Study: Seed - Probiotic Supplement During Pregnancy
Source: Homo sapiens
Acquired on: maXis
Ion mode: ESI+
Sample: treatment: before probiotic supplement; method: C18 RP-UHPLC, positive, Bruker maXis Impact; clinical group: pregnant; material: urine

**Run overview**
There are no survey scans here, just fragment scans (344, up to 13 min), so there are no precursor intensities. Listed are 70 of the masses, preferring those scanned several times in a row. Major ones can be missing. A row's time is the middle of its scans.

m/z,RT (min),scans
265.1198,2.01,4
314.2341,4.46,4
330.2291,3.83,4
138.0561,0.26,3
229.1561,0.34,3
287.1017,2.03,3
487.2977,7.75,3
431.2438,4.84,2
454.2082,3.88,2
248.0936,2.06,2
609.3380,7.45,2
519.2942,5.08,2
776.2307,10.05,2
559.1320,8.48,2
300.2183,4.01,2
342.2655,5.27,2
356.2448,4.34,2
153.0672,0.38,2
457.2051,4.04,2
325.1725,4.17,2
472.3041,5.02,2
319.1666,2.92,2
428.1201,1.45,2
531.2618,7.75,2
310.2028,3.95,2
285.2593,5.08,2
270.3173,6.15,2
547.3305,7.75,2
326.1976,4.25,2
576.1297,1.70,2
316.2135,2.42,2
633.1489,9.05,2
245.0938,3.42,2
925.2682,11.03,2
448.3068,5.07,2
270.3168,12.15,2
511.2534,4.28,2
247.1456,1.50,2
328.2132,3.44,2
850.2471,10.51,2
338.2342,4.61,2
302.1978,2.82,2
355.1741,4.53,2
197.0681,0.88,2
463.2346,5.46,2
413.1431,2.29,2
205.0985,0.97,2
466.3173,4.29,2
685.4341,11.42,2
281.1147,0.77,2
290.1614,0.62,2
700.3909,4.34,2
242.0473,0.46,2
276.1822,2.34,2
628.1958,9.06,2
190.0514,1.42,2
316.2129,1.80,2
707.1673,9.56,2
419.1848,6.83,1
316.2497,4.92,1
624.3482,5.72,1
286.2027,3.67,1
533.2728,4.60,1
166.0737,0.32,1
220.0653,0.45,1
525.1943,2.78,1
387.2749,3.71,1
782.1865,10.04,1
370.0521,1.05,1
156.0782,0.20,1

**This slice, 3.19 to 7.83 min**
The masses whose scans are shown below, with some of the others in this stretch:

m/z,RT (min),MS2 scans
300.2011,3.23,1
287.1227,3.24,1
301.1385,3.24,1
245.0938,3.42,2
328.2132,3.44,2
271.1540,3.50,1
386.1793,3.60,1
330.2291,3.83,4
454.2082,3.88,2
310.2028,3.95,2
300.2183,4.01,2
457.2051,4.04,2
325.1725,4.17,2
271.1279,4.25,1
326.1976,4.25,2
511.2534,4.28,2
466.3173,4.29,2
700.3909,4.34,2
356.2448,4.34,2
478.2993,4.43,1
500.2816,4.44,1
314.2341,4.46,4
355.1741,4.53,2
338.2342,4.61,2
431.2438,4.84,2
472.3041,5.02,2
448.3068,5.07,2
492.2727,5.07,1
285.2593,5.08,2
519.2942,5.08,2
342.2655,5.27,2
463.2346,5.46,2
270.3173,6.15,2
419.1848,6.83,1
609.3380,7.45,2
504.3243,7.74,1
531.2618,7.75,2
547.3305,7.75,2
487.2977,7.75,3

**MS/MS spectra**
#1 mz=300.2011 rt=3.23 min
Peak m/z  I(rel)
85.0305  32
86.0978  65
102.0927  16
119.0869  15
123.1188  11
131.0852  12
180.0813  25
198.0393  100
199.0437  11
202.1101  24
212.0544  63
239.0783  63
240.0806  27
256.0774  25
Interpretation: Small ions: 123.1188 C9H15+, 86.0978 C5H12N+. Often a marker: 86.0978 (leucine or isoleucine immonium); isomers are possible. No formula scored well. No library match.

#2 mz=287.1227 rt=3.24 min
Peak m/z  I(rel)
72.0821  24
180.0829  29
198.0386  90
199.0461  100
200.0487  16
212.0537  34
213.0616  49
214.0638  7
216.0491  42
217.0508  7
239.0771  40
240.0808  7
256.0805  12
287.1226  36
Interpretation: Ion formula probably C16H19N2OS+. Likely class: Benzothiazines.
Chance of each structure for C16H18N2OS [M+H]+:
- 0.45 N-methyl-1-(5-oxophenothiazin-10-yl)propan-2-amine, CNC(C)CN1c2ccccc2S(=O)c2ccccc21
- 0.55 other
Peaks:
- 72.0821 = C4H10N+
- 180.0829 = C13H10N+ (C3H9NOS lost)
- 198.0386 = C12H8NS+ (C4H11NO lost)
- 199.0461 = C12H9NS+•
- 212.0537 = C13H10NS+ (C3H9NO lost)
- 213.0616 = C13H11NS+•
- 216.0491 = C12H10NOS+ (C4H9N lost)
- 239.0771 = C15H13NS+•
- 256.0805 = C15H14NOS+ (CH5N lost)
- 287.1226 = C16H19N2OS+ (precursor)

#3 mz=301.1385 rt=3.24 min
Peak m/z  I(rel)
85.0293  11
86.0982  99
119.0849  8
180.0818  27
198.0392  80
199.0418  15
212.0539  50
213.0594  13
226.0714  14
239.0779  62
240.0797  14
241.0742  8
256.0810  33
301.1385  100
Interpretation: Tentatively Promethazine sulfoxide, CC(CN1c2ccccc2S(=O)c2ccccc21)N(C)C (C17H20N2OS, [M+H]+). Likely class: Benzothiazines.
Chance of each structure for C17H20N2OS [M+H]+:
- 0.63 Promethazine sulfoxide, CC(CN1c2ccccc2S(=O)c2ccccc21)N(C)C
- 0.37 other
Peaks:
- 86.0982 = C5H12N+
- 180.0818 = C13H10N+ (C4H11NOS lost)
- 198.0392 = C12H8NS+ (C5H13NO lost)
- 212.0539 = C13H10NS+ (C4H11NO lost)
- 226.0714 = C14H12NS+ (C3H9NO lost)
- 239.0779 = C15H13NS+•
- 256.0810 = C15H14NOS+ (C2H7N lost)
- 301.1385 = C17H21N2OS+ (precursor)

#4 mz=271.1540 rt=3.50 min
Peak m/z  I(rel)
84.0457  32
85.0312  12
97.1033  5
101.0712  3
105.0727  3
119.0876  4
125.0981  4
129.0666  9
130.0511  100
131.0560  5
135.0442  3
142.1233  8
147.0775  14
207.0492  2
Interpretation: Small ions: 84.0457 C4H6NO+. Often a marker: 84.0457 (glutamate or glutamine fragment); isomers are possible. No formula scored well. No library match.

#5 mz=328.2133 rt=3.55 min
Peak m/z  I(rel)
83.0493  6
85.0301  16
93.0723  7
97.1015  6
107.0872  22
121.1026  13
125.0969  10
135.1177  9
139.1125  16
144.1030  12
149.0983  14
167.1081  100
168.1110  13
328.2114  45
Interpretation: Composition C17H30NO5+; not identified further. This scan alone may not settle the call.
Peaks:
- 83.0493 = C5H7O+
- 85.0301 = C4H5O2+
- 97.1015 = C7H13+
- 107.0872 = C8H11+
- 121.1026 = C9H13+
- 125.0969 = C8H13O+
- 135.1177 = C10H15+ (C7H15NO5 lost)
- 139.1125 = C9H15O+ (C8H15NO4 lost)
- 144.1030 = C7H14NO2+ (C10H16O3 lost)
- 149.0983 = C10H13O+ (C7H17NO4 lost)
- 167.1081 = C10H15O2+ (C7H15NO3 lost)
- 328.2114 = C17H30NO5+ (precursor)

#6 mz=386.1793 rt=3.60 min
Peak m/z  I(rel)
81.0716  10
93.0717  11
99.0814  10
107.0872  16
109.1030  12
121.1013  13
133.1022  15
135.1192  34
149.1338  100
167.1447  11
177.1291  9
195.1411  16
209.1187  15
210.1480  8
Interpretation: Ion formula probably C22H25FNO4+.
Peaks:
- 81.0716 = C6H9+
- 99.0814 = C6H11O+
- 109.1030 = C8H13+
- 121.1013 = C9H13+
- 133.1022 = C10H13+
- 167.1447 = C11H19O+
- 209.1187 = C12H17O3+ (C10H8FNO lost)

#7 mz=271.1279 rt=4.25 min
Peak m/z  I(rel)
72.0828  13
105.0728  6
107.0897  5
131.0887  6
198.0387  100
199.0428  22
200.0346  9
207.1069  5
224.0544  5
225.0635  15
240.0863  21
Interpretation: Precursor loses CH5N to 240.0863. Candidate ion formulas, none certain: C16H19N2S+, score 0.60. Top candidate: [M+H]+ of C16H18N2S. Under C16H19N2S+: fragment formulas: 240.0863 C15H14NS+, 198.0387 C12H8NS+. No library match.

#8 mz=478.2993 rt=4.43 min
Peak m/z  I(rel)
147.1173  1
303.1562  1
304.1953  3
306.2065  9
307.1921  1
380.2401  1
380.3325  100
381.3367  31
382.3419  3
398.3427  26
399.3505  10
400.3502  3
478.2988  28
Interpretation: Ion formula probably C27H44NO4S+.

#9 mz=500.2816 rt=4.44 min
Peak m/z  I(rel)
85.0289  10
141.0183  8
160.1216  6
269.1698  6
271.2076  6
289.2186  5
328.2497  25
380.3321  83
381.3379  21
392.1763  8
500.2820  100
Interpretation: Small ions: 85.0289 C4H5O2+. Candidate ion formulas, none certain: C24H42N3O6S+, score 0.09. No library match.

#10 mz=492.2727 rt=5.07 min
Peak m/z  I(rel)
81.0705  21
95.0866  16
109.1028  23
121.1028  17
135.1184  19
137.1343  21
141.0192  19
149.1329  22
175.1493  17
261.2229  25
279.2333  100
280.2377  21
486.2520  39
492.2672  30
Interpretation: Small ions: 137.1343 C10H17+, 135.1184 C10H15+, 121.1028 C9H13+, 109.1028 C8H13+, 95.0866 C7H11+, 81.0705 C6H9+. No formula scored well. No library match.

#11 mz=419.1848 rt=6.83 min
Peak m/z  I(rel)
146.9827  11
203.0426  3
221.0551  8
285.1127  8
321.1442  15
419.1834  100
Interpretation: Candidate ion formulas, none certain: C22H31N2O2S2+, score 0.10. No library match.

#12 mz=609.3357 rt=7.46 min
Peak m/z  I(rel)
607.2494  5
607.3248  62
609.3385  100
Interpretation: Ion formula probably C34H48NaO8+. The selected precursor is its M+2 isotope peak.

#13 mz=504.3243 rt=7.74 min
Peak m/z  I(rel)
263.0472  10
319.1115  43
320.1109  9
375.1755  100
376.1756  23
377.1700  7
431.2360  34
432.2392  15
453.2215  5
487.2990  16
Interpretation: Tentatively CC(C)(C)c1cc2c(c(C(C)(C)C)c1)OP(=O)(O)Oc1c(cc(C(C)(C)C)cc1C(C)(C)C)C2 (C29H43O4P, [M+NH4]+).
Chance of each structure for C29H43O4P [M+NH4]+:
- 0.61 CC(C)(C)c1cc2c(c(C(C)(C)C)c1)OP(=O)(O)Oc1c(cc(C(C)(C)C)cc1C(C)(C)C)C2
- 0.39 other
Peaks:
- 263.0472 = C13H12O4P+
- 319.1115 = C17H20O4P+ (C12H27N lost)
- 375.1755 = C21H28O4P+ (C8H19N lost)
- 431.2360 = C25H36O4P+ (C4H11N lost)
- 487.2990 = C29H44O4P+ (NH3 lost)

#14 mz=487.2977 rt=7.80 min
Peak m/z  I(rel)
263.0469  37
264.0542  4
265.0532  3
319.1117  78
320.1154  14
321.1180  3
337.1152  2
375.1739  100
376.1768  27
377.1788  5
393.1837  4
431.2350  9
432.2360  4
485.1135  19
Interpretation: Elutes with scan 13, and the two masses fit one molecule, C29H43O4P, as [M+NH4]+ there and [M+H]+ here. That would make the ion C29H44O4P+.
Chance of each structure for C29H43O4P [M+H]+:
- 0.43 CC(C)(C)c1cc2c(c(C(C)(C)C)c1)OP(=O)(O)Oc1c(cc(C(C)(C)C)cc1C(C)(C)C)C2
- 0.03 CC(C)(C)c1ccc2c(C(C)(C)C)c1Cc1c(C(C)(C)C)ccc(c1C(C)(C)C)OP(=O)(O)O2
- 0.03 COP1(=O)Oc2c(cc(C(C)(C)C)cc2C(C)(C)C)-c2cc(C(C)(C)C)cc(C(C)(C)C)c2O1
- 0.03 CC(C)(C)c1cc2c(c(C(C)(C)C)c1)Cc1c(cc(C(C)(C)C)cc1C(C)(C)C)OP(=O)(O)O2
- 0.48 other
Peaks:
- 319.1117 = C17H20O4P+ (C12H24 lost)
- 375.1739 = C21H28O4P+ (C8H16 lost)

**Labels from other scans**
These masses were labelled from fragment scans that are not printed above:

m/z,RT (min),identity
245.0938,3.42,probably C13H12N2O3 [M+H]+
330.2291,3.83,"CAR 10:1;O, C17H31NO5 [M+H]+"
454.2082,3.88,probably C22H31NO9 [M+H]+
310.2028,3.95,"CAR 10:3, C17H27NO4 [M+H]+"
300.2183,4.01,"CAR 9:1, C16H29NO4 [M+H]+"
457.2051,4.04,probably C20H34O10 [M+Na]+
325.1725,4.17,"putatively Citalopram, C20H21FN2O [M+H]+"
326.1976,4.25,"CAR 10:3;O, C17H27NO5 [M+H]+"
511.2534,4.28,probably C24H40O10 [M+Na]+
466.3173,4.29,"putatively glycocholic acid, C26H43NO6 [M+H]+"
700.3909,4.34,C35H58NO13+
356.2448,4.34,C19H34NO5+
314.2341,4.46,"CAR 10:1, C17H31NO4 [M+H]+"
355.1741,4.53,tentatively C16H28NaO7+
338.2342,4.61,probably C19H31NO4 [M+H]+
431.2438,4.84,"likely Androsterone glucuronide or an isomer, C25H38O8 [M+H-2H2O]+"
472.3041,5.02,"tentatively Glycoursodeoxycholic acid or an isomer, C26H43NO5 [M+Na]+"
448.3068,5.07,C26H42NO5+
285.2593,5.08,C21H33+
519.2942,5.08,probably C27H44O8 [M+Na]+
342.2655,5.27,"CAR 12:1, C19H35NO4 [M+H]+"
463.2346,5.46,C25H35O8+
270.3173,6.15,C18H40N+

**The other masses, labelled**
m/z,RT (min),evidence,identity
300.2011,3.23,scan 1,unlabelled
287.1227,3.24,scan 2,tentatively C16H19N2OS+
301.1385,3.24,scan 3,"tentatively Promethazine sulfoxide, C17H20N2OS [M+H]+"
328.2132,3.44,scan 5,probably C17H30NO5+
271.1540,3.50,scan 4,unlabelled
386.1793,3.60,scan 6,tentatively C22H25FNO4+
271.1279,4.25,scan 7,unlabelled
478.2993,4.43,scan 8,tentatively C27H44NO4S+
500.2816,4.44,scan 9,unlabelled
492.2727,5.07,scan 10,unlabelled
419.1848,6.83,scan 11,unlabelled
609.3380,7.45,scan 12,perhaps an isotope peak of C34H48NaO8+
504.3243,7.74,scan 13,"tentatively CC(C)(C)c1cc2c(c(C(C)(C)C)c1)OP(=O)(O)Oc1c(cc(C(C)(C)C)cc1C(C)(C)C)C2, C29H43O4P [M+NH4]+, usually a lab contaminant"
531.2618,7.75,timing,"probably [M+2Na-H]+ of the molecule that gives 504.3243 (C29H43O4P), usually a lab contaminant"
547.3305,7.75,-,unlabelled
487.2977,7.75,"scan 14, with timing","probably [M+H]+ of the molecule that gives 504.3243 (C29H43O4P), usually a lab contaminant"

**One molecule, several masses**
- At 7.74 min, 3 masses probably come from one molecule, tentatively CC(C)(C)c1cc2c(c(C(C)(C)C)c1)OP(=O)(O)Oc1c(cc(C(C)(C)C)cc1C(C)(C)C)C2 (C29H43O4P), usually a lab contaminant: 504.3243 [M+NH4]+, 487.2977 [M+H]+ and 531.2618 [M+2Na-H]+.